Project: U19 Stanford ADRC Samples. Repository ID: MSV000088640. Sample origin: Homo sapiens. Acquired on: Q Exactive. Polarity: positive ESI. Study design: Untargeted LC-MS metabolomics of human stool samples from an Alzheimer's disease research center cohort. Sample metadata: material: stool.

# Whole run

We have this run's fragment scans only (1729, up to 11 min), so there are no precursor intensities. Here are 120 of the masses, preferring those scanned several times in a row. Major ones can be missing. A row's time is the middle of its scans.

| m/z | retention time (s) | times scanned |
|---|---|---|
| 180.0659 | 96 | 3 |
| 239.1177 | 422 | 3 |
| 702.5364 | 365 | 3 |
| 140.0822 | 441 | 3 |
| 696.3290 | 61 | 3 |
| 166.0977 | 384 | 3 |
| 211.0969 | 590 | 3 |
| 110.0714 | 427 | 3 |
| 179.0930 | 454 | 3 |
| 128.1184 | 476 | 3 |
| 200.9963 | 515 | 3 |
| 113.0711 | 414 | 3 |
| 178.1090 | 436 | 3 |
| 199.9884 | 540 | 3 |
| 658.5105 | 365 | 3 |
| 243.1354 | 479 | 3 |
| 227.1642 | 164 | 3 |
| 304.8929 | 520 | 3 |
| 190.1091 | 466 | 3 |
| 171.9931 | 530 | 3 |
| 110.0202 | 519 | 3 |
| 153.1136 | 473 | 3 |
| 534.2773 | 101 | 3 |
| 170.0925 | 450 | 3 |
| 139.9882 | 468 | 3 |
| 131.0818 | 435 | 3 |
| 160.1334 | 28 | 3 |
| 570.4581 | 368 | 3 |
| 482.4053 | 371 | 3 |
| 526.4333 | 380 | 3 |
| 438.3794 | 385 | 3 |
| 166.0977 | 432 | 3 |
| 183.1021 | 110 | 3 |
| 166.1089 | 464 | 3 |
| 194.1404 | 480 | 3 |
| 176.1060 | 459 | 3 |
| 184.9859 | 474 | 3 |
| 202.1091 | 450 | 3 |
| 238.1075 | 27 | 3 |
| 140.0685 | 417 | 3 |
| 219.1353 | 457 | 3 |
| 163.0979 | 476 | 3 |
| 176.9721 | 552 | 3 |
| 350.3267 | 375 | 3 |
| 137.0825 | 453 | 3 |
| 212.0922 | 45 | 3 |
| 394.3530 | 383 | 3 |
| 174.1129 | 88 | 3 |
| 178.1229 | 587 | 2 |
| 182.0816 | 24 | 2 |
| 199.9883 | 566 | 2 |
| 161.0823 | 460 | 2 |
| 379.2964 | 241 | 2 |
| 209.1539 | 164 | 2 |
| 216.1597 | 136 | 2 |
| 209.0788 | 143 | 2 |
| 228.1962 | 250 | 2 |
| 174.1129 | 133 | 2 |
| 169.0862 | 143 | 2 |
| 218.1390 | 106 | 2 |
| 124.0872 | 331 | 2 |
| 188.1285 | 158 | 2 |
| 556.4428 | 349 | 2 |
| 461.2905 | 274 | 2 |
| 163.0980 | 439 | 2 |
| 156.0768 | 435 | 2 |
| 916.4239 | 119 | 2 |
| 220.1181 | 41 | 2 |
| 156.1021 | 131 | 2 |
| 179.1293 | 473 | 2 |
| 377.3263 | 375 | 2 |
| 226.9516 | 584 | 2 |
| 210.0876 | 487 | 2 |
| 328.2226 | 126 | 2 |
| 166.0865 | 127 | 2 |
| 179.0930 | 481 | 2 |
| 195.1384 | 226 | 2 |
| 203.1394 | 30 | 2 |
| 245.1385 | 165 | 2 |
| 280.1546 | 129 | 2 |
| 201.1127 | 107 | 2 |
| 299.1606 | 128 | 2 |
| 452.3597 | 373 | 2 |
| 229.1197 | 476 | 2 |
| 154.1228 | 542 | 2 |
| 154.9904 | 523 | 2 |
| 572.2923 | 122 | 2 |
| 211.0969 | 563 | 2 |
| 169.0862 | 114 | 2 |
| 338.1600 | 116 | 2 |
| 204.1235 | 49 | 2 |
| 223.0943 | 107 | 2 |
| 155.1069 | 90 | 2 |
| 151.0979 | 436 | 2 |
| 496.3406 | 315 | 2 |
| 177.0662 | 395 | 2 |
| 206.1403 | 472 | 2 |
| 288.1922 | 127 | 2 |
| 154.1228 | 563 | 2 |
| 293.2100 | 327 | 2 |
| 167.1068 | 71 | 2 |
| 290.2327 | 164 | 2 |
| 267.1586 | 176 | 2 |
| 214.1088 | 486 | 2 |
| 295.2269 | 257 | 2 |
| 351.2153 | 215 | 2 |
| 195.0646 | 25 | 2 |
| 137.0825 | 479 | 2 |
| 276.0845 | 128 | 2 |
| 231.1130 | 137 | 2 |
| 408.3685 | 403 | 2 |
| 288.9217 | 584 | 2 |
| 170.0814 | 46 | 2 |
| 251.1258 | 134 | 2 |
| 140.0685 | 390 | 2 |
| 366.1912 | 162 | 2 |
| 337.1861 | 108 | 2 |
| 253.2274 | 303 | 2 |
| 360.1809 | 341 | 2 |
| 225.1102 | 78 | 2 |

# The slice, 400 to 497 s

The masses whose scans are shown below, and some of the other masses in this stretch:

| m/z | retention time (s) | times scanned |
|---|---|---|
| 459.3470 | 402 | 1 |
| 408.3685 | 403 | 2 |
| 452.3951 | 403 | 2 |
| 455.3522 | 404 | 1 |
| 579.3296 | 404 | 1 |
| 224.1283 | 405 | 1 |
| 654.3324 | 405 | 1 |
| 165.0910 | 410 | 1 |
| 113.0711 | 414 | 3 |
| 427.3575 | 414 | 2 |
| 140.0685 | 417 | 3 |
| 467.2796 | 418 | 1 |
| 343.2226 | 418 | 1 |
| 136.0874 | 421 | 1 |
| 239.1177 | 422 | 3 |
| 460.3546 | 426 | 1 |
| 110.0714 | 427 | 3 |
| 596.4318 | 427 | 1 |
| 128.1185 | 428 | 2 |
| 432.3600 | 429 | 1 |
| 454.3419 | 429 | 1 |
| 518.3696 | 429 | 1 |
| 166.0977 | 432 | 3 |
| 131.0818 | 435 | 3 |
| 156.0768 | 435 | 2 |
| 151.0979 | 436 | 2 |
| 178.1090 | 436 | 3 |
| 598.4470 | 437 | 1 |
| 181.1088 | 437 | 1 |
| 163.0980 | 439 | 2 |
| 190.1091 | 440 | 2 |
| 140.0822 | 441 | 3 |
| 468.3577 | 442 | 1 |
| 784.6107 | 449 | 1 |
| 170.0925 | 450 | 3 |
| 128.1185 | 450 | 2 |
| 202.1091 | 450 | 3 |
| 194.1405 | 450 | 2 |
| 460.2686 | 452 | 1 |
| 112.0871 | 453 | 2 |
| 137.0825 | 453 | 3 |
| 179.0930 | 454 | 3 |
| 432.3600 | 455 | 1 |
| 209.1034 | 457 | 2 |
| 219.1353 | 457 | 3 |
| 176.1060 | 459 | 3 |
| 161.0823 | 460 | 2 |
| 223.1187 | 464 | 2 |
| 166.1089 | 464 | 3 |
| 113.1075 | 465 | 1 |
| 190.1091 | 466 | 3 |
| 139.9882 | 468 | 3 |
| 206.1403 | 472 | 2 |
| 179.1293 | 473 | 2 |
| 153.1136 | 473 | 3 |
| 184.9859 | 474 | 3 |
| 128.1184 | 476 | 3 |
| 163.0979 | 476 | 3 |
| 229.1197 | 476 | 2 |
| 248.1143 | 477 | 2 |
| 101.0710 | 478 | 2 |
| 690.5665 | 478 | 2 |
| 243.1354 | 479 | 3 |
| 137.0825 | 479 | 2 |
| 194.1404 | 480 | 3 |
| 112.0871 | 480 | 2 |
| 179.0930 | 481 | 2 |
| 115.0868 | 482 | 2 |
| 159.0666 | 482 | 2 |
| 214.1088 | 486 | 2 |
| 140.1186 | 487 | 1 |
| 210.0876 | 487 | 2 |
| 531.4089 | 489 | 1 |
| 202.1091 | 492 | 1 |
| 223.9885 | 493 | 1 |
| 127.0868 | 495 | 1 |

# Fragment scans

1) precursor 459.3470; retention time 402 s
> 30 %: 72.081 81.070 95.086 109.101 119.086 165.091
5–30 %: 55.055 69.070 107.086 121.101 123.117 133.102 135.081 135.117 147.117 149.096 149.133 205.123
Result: Ion C29H47O4+, likely [M+H]+ of C29H46O4; structure open. (p = 0.83). Likely class: Prenol lipids.
Possible structures for C29H46O4 [M+H]+ (probability):
  CC(=CCCC(C)CCCC(C)CCCC1(C)CCc2c(C)c(O)c(C)c(C)c2O1)C(=O)O (in silico) 0.13
  Cc1c(C)c2c(c(C=O)c1O)CCC(C)(C(=O)CCC(C)CCCC(C)CCCC(C)C)O2 0.04
  something else 0.83
Peaks:
  m/z 55.055 C4H7+
  m/z 69.070 C5H9+
  m/z 81.070 C6H9+
  m/z 95.086 C7H11+
  m/z 107.086 C8H11+
  m/z 109.101 C8H13+
  m/z 119.086 C9H11+
  m/z 121.101 C9H13+
  m/z 123.117 C9H15+
  m/z 133.102 C10H13+
  m/z 135.081 C9H11O+
  m/z 135.117 C10H15+
  m/z 147.117 C11H15+
  m/z 149.096 C10H13O+
  m/z 149.133 C11H17+
  m/z 165.091 C10H13O2+
  m/z 205.123 C13H17O2+

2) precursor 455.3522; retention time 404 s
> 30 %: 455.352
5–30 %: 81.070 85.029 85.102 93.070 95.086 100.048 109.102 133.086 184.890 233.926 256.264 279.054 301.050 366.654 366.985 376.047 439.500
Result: Ion formula C30H47O3+; adduct and structure open.

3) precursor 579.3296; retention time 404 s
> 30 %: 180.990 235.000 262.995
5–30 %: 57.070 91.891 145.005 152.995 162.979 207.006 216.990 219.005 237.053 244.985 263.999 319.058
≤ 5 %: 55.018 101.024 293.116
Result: Ion C28H52O10P+, likely [M+H]+ of C28H51O10P; structure open. (p = 0.85).
Possible structures for C28H51O10P [M+H]+ (probability):
  CCCCOC(=O)CC(C(=O)OCCCC)P(=O)(OCCCC)C(CC(=O)OCCCC)C(=O)OCCCC (in silico) 0.18
  something else 0.82
Peaks:
  m/z 55.018 C3H3O+
  m/z 57.070 C4H9+
  m/z 101.024 C4H5O3+
  m/z 145.005 C5H6O3P+
  m/z 152.995 C3H6O5P+
  m/z 162.979 C4H4O5P+
  m/z 180.990 C4H6O6P+
  m/z 207.006 C6H8O6P+
  m/z 216.990 C7H6O6P+
  m/z 219.005 C7H8O6P+
  m/z 235.000 C7H8O7P+
  m/z 237.053 C8H14O6P+
  m/z 244.985 C8H6O7P+
  m/z 262.995 C8H8O8P+
  m/z 293.116 C12H22O6P+

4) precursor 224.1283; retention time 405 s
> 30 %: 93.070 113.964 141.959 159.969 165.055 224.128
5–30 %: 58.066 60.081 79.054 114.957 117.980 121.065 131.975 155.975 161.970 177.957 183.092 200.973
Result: Best ion formula, uncertain: C12H18NO3+.

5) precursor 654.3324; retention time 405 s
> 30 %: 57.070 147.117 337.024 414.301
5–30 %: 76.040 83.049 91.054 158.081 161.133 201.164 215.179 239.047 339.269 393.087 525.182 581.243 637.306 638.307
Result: Best ion formula, uncertain: C33H54NO8P2+. (p = 0.54).
Peaks:
  m/z 57.070 C4H9+
  m/z 83.049 C5H7O+
  m/z 91.054 C7H7+
  m/z 147.117 C11H15+
  m/z 158.081 C7H12NO3+
  m/z 161.133 C12H17+
  m/z 201.164 C15H21+
  m/z 215.179 C16H23+
  m/z 239.047 C11H12O4P+
  m/z 337.024 C11H15O8P2+
  m/z 339.269 C24H35O+
  m/z 393.087 C15H23O8P2+
  m/z 414.301 C26H40NO3+
  m/z 525.182 C25H35O8P2+
  m/z 581.243 C29H43O8P2+ (C4H11N lost)
  m/z 637.306 C33H51O8P2+ (NH3 lost)

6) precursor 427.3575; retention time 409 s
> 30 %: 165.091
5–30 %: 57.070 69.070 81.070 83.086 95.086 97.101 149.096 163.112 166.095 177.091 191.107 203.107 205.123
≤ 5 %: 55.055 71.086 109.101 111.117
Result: Ion C29H47O2+, likely [M+H]+ of C29H46O2; structure open. (p = 0.84). Likely class: Prenol lipids.
Possible structures for C29H46O2 [M+H]+ (probability):
  CC(C)=CCCC(C)=CCCC(C)CCCC1(C)CCc2c(C)c(O)c(C)c(C)c2O1 0.49
  something else 0.51
Peaks:
  m/z 55.055 C4H7+
  m/z 57.070 C4H9+
  m/z 69.070 C5H9+
  m/z 81.070 C6H9+
  m/z 83.086 C6H11+
  m/z 95.086 C7H11+
  m/z 97.101 C7H13+
  m/z 109.101 C8H13+
  m/z 149.096 C10H13O+
  m/z 163.112 C11H15O+
  m/z 165.091 C10H13O2+
  m/z 177.091 C11H13O2+
  m/z 191.107 C12H15O2+
  m/z 203.107 C13H15O2+
  m/z 205.123 C13H17O2+

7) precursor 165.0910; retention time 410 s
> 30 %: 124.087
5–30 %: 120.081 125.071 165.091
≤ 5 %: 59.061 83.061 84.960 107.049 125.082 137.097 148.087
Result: Small ions: 125.071 C6H9N2O+, 124.087 C6H10N3+, 120.081 C8H10N+. Commonly read as 120.081 (phenylalanine immonium), though other structures fit.

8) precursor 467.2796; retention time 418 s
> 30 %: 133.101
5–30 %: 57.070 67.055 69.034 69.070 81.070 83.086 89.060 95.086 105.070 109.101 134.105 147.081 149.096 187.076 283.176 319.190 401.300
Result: Ion C29H39O5+, likely [M+H]+ of C29H38O5; structure open. (p = 0.83).
Possible structures for C29H40O6 [M+H-H2O]+ (probability):
  CCCc1ccc(C2OC(C(O)CO)C3OC(c4ccc(CCC)cc4)OC(CCC)C3O2)cc1 0.11
  something else 0.89
Peaks:
  m/z 57.070 C4H9+
  m/z 67.055 C5H7+
  m/z 69.034 C4H5O+
  m/z 69.070 C5H9+
  m/z 81.070 C6H9+
  m/z 83.086 C6H11+
  m/z 95.086 C7H11+
  m/z 105.070 C8H9+
  m/z 109.101 C8H13+
  m/z 133.101 C10H13+
  m/z 147.081 C10H11O+
  m/z 149.096 C10H13O+
  m/z 187.076 C12H11O2+
  m/z 319.190 C19H27O4+

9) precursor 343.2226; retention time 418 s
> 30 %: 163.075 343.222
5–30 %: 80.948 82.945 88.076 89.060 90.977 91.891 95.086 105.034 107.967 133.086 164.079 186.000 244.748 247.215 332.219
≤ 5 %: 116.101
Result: Small ions: 133.086 C6H13O3+, 95.086 C7H11+, 89.060 C4H9O2+, 88.076 C4H10NO+. Commonly read as 133.086 (polyethylene glycol unit), 89.060 (polyethylene glycol unit), though other structures fit.

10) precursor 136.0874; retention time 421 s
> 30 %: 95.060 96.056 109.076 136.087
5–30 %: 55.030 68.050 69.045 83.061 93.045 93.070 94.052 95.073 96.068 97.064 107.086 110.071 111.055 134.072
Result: Best ion formula, uncertain: C7H10N3+. (p = 0.82).
Peaks:
  m/z 55.030 C2H3N2+ (C5H7N lost)
  m/z 68.050 C4H6N+ (C3H4N2 lost)
  m/z 69.045 C3H5N2+ (C4H5N lost)
  m/z 83.061 C4H7N2+ (C3H3N lost)
  m/z 93.045 C5H5N2+ (C2H5N lost)
  m/z 95.060 C5H7N2+ (C2H3N lost)
  m/z 96.056 C4H6N3+ (C3H4 lost)
  m/z 109.076 C6H9N2+ (HCN lost)
  m/z 110.071 C5H8N3+ (C2H2 lost)
  m/z 136.087 precursor

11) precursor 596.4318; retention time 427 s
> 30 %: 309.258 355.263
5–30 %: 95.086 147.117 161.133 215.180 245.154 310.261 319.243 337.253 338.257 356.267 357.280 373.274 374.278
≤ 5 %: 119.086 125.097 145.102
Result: Ion C37H58NO5+, likely [M+NH4]+ of C37H54O5; structure open. (p = 0.83).
Possible structures for C37H54O5 [M+NH4]+ (probability):
  CC(C)Cc1ccc(C(C)C(=O)OC2CCC3(C)C(CCC4C3CC(=O)C3(C)C(C(C)CCC(=O)O)CCC43)C2)cc1 (in silico) 0.18
  something else 0.82
Peaks:
  m/z 95.086 C7H11+
  m/z 119.086 C9H11+
  m/z 125.097 C8H13O+
  m/z 145.102 C11H13+
  m/z 147.117 C11H15+
  m/z 161.133 C12H17+
  m/z 215.180 C16H23+
  m/z 245.154 C16H21O2+
  m/z 309.258 C23H33+
  m/z 319.243 C24H31+
  m/z 337.253 C24H33O+
  m/z 355.263 C24H35O2+
  m/z 357.280 C24H37O2+
  m/z 373.274 C24H37O3+

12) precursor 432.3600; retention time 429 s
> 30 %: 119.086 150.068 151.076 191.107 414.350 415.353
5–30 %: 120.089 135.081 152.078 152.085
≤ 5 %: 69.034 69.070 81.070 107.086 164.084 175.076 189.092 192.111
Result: Precursor loses H2O to 414.350. Tentative formulas, best first: C26H46N3O2+ 0.57. If right, neutral C26H45N3O2, [M+H]+. Under C26H46N3O2+: fragments: 414.350 C26H44N3O+, 191.107 C12H15O2+, 151.076 C9H11O2+, 135.081 C9H11O+, 119.086 C9H11+, 107.086 C8H11+.

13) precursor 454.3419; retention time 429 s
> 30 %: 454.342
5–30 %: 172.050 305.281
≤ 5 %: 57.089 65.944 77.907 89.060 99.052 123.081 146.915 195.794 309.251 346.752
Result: Small ions: 123.081 C8H11O+, 89.060 C4H9O2+. Commonly read as 89.060 (polyethylene glycol unit), though other structures fit.

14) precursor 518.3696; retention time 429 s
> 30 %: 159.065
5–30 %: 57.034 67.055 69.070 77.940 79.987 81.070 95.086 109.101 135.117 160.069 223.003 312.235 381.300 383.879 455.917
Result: Ion C27H52NO8+, likely [M+NH4]+ of C27H48O8; structure open. (p = 0.74).
Possible structures for C27H48O8 [M+NH4]+ (probability):
  2,3-diacetyloxypropyl 12-acetyloxyoctadecanoate, CCCCCCC(CCCCCCCCCCC(=O)OCC(COC(C)=O)OC(C)=O)OC(C)=O 0.28
  1,3-diacetyloxypropan-2-yl 10-acetyloxyoctadecanoate, CCCCCCCCC(CCCCCCCCC(=O)OC(COC(C)=O)COC(C)=O)OC(C)=O 0.09
  CCCCCCCC(CCCCCCCCCC(=O)OCC(COC(C)=O)OC(C)=O)OC(C)=O 0.09
  2,3-diacetyloxypropyl 10-acetyloxyoctadecanoate, CCCCCCCCC(CCCCCCCCC(=O)OCC(COC(C)=O)OC(C)=O)OC(C)=O 0.08
  2,3-diacetyloxypropyl 9-acetyloxyoctadecanoate, CCCCCCCCCC(CCCCCCCC(=O)OCC(COC(C)=O)OC(C)=O)OC(C)=O 0.06
  something else 0.40
Peaks:
  m/z 57.034 C3H5O+
  m/z 67.055 C5H7+
  m/z 69.070 C5H9+
  m/z 81.070 C6H9+
  m/z 95.086 C7H11+
  m/z 109.101 C8H13+
  m/z 135.117 C10H15+
  m/z 159.065 C7H11O4+
  m/z 381.300 C23H41O4+

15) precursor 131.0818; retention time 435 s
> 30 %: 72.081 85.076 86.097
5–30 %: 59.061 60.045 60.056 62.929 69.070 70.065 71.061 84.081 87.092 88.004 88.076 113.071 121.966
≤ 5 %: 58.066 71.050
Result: Ion C5H11N2O2+, likely [M+H]+ of C5H10N2O2; structure open. (p = 0.91).
Peaks:
  m/z 58.066 C3H8N+ (C2H3NO2 lost)
  m/z 59.061 C2H7N2+ (C3H4O2 lost)
  m/z 60.045 C2H6NO+ (C3H5NO lost)
  m/z 70.065 C4H8N+ (CH3NO2 lost)
  m/z 71.050 C4H7O+ (CH4N2O lost)
  m/z 71.061 C3H7N2+ (C2H4O2 lost)
  m/z 72.081 C4H10N+ (CHNO2 lost)
  m/z 85.076 C4H9N2+ (CH2O2 lost)
  m/z 87.092 C4H11N2+ (CO2 lost)
  m/z 88.076 C4H10NO+ (HNCO lost)
  m/z 113.071 C5H9N2O+ (H2O lost)

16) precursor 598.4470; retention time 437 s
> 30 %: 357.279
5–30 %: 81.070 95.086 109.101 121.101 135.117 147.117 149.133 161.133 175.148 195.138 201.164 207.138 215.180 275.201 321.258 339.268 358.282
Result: Ion C37H60NO5+, likely [M+NH4]+ of C37H56O5; structure open. (p = 0.75).
Peaks:
  m/z 81.070 C6H9+
  m/z 95.086 C7H11+
  m/z 109.101 C8H13+
  m/z 121.101 C9H13+
  m/z 135.117 C10H15+
  m/z 147.117 C11H15+
  m/z 149.133 C11H17+
  m/z 161.133 C12H17+
  m/z 175.148 C13H19+
  m/z 195.138 C12H19O2+
  m/z 201.164 C15H21+
  m/z 207.138 C13H19O2+
  m/z 215.180 C16H23+
  m/z 275.201 C18H27O2+
  m/z 321.258 C24H33+
  m/z 339.268 C24H35O+
  m/z 357.279 C24H37O2+

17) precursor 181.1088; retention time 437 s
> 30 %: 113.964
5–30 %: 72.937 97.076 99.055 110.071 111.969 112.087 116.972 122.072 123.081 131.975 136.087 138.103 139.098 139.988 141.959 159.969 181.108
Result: Ion formula C8H13N4O+; adduct and structure open. This ion alone may not settle the call. Much of the strong signal is not assigned to this ion.

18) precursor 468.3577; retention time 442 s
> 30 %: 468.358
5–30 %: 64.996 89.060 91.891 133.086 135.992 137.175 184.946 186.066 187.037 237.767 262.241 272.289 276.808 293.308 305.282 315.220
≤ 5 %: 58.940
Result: Small ions: 133.086 C6H13O3+, 89.060 C4H9O2+. Commonly read as 133.086 (polyethylene glycol unit), 89.060 (polyethylene glycol unit), though other structures fit.

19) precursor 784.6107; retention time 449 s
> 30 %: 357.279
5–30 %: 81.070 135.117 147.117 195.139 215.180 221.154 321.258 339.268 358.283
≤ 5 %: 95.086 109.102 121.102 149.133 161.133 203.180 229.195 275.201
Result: Best ion formula, uncertain: C48H82NO7+. (p = 0.54).
Possible structures for C48H78O7 [M+NH4]+ (probability):
  CC(CCC(=O)O)C1CCC2C3C(O)CC4CC(OC(=O)CCC(C)C5CCC6C7CCC8CC(O)CCC8(C)C7CC(O)C56C)CCC4(C)C3CCC12C 0.15
  CC(CCC(=O)OC1CCC2(C)C(C1)CC(O)C1C2CCC2(C)C(C(C)CCC(=O)O)CCC12)C1CCC2C3C(O)CC4CC(O)CCC4(C)C3CCC12C 0.12
  CC(CCC(=O)OC(=O)CCC(C)C1CCC2C3C(O)CC4CC(O)CCC4(C)C3CCC12C)C1CCC2C3C(O)CC4CC(O)CCC4(C)C3CCC12C 0.03
  something else 0.70
Peaks:
  m/z 81.070 C6H9+
  m/z 95.086 C7H11+
  m/z 109.102 C8H13+
  m/z 135.117 C10H15+
  m/z 147.117 C11H15+
  m/z 149.133 C11H17+
  m/z 161.133 C12H17+
  m/z 195.139 C12H19O2+
  m/z 215.180 C16H23+
  m/z 221.154 C14H21O2+
  m/z 229.195 C17H25+
  m/z 275.201 C18H27O2+
  m/z 321.258 C24H33+
  m/z 339.268 C24H35O+
  m/z 357.279 C24H37O2+

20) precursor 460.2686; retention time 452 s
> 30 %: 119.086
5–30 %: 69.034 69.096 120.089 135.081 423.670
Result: Best ion formula, uncertain: C26H38NO6+. This scan alone may not settle the call. (p = 0.68).
Peaks:
  m/z 69.034 C4H5O+
  m/z 119.086 C9H11+
  m/z 135.081 C9H11O+

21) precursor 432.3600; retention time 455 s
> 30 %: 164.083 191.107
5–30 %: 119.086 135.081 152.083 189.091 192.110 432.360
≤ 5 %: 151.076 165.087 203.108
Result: Small ions: 135.081 C9H11O+, 119.086 C9H11+. Tentative formulas, best first: C26H46N3O2+ 0.49.

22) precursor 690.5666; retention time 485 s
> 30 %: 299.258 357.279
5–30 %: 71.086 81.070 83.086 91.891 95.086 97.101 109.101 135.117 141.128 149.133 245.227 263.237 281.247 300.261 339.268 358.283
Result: Ion C42H76NO6+, likely [M+NH4]+ of C42H72O6; structure open. (p = 0.75).
Peaks:
  m/z 71.086 C5H11+
  m/z 81.070 C6H9+
  m/z 83.086 C6H11+
  m/z 95.086 C7H11+
  m/z 97.101 C7H13+
  m/z 109.101 C8H13+
  m/z 135.117 C10H15+
  m/z 141.128 C9H17O+
  m/z 149.133 C11H17+
  m/z 245.227 C18H29+
  m/z 263.237 C18H31O+
  m/z 281.247 C18H33O2+
  m/z 299.258 C18H35O3+
  m/z 339.268 C24H35O+
  m/z 357.279 C24H37O2+

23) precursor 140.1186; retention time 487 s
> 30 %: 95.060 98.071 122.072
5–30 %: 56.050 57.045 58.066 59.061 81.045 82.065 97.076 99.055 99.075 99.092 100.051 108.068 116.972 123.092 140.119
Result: Ion C7H14N3+, likely [M+H]+ of C7H13N3; structure open. (p = 0.87).
Peaks:
  m/z 56.050 C3H6N+ (C4H8N2 lost)
  m/z 57.045 C2H5N2+ (C5H9N lost)
  m/z 58.066 C3H8N+ (C4H6N2 lost)
  m/z 59.061 C2H7N2+ (C5H7N lost)
  m/z 81.045 C4H5N2+ (C3H9N lost)
  m/z 82.065 C5H8N+ (C2H6N2 lost)
  m/z 95.060 C5H7N2+ (C2H7N lost)
  m/z 97.076 C5H9N2+ (C2H5N lost)
  m/z 98.071 C4H8N3+ (C3H6 lost)
  m/z 99.092 C5H11N2+ (C2H3N lost)
  m/z 108.068 C6H8N2+•
  m/z 123.092 C7H11N2+ (NH3 lost)
  m/z 140.119 precursor

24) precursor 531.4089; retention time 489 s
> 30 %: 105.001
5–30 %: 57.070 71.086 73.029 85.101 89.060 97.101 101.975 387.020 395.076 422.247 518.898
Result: [M+H]+ of C30H58O5S; probably CCCCCCCCCCCCOC(=O)CCSCCC(=O)OCCCCCCC(O)CCCCC or a near isomer. (p = 0.83). Likely class: Carboxylic acids and derivatives.
Peaks:
  m/z 57.070 C4H9+
  m/z 71.086 C5H11+
  m/z 73.029 C3H5O2+
  m/z 85.101 C6H13+
  m/z 97.101 C7H13+
  m/z 105.001 C3H5O2S+

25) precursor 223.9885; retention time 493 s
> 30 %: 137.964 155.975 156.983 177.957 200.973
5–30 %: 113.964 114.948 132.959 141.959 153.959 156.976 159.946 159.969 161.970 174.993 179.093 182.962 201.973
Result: Reads as inorganic or metal-containing ion. (p = 0.80)

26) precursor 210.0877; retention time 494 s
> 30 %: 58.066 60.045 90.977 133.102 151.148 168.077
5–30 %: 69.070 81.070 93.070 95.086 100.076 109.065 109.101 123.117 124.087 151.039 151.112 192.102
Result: Ion formula C9H12N3O3+; adduct and structure open. This scan alone may not settle the call.

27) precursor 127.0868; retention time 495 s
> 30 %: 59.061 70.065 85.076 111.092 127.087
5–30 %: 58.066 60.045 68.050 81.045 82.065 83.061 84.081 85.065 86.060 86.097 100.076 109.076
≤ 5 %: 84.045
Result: Ion formula C6H11N2O+; adduct and structure open. (p = 1.00).
Peaks:
  m/z 58.066 C3H8N+ (C3H3NO lost)
  m/z 59.061 C2H7N2+ (C4H4O lost)
  m/z 60.045 C2H6NO+ (C4H5N lost)
  m/z 68.050 C4H6N+ (C2H5NO lost)
  m/z 70.065 C4H8N+ (C2H3NO lost)
  m/z 81.045 C4H5N2+ (C2H6O lost)
  m/z 82.065 C5H8N+ (CH3NO lost)
  m/z 83.061 C4H7N2+ (C2H4O lost)
  m/z 84.045 C4H6NO+ (C2H5N lost)
  m/z 84.081 C5H10N+ (HNCO lost)
  m/z 85.065 C5H9O+ (CH2N2 lost)
  m/z 85.076 C4H9N2+ (C2H2O lost)
  m/z 86.060 C4H8NO+ (C2H3N lost)
  m/z 100.076 C5H10NO+ (HCN lost)
  m/z 109.076 C6H9N2+ (H2O lost)
  m/z 127.087 precursor

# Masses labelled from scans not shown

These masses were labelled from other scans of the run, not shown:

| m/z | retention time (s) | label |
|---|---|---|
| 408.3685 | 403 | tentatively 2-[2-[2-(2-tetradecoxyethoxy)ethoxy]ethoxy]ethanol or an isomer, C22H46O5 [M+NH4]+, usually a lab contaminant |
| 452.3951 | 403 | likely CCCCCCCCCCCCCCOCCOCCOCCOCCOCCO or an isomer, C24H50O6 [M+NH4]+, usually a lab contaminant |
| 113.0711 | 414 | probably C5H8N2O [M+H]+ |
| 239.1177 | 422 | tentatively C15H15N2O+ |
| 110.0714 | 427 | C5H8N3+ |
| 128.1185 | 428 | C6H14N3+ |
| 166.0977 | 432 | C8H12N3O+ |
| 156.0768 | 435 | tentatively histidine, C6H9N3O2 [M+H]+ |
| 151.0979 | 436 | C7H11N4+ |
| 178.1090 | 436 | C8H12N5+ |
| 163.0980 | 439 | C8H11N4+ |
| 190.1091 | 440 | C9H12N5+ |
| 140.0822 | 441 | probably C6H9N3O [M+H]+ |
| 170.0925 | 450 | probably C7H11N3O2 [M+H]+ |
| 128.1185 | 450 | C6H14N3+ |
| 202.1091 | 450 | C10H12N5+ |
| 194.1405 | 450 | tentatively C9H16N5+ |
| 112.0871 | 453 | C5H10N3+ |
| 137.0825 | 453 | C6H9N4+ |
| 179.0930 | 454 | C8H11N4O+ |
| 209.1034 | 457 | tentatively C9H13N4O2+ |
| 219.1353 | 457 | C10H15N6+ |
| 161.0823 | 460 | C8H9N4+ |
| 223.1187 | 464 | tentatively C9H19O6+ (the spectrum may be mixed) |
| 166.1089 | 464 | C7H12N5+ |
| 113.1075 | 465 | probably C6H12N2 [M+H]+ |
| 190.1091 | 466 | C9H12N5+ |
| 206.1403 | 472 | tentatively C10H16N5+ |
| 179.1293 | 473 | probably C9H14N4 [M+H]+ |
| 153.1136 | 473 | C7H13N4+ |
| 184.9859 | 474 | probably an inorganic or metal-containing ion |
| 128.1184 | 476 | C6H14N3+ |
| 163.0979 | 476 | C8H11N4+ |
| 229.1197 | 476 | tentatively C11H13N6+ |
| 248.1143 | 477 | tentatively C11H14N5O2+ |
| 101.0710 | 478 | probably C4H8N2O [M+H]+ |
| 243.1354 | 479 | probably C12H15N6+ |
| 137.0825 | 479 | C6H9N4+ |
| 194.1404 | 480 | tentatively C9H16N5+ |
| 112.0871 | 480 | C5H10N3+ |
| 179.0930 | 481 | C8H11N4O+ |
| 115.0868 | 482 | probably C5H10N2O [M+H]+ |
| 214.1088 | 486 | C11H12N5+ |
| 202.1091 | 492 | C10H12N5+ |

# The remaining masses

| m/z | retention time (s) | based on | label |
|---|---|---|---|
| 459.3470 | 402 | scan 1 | probably C29H46O4 [M+H]+ |
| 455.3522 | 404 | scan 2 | probably C30H47O3+ |
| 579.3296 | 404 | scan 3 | probably C28H51O10P [M+H]+ |
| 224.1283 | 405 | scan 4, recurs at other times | tentatively C12H18NO3+ (perhaps background, or a peak's tail) |
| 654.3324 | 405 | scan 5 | tentatively C33H54NO8P2+ |
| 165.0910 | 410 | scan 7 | unknown |
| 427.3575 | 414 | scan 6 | probably C29H46O2 [M+H]+ |
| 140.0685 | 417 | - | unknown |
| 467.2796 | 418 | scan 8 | probably C29H38O5 [M+H]+ |
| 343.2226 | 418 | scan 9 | unknown |
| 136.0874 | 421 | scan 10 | tentatively C7H10N3+ |
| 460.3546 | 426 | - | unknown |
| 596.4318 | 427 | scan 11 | probably C37H54O5 [M+NH4]+ |
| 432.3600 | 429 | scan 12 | unknown |
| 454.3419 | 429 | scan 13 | unknown |
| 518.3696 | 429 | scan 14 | probably C27H48O8 [M+NH4]+ |
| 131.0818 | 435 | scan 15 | probably C5H10N2O2 [M+H]+ |
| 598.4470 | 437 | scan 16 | probably C37H56O5 [M+NH4]+ |
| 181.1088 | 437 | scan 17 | probably C8H13N4O+ (the spectrum may be mixed) |
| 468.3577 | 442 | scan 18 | unknown |
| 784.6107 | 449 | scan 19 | tentatively C48H82NO7+ |
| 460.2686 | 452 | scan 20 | tentatively C26H38NO6+ |
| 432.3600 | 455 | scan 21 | unknown |
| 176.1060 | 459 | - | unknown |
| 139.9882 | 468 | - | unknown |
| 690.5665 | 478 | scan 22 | probably C42H72O6 [M+NH4]+ |
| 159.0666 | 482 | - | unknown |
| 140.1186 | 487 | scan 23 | probably C7H13N3 [M+H]+ |
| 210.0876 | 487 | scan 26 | probably C9H12N3O3+ |
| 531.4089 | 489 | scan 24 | likely CCCCCCCCCCCCOC(=O)CCSCCC(=O)OCCCCCCC(O)CCCCC or an isomer, C30H58O5S [M+H]+, usually a lab contaminant |
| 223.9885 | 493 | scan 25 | probably an inorganic or metal-containing ion |
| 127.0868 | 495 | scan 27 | C6H11N2O+ |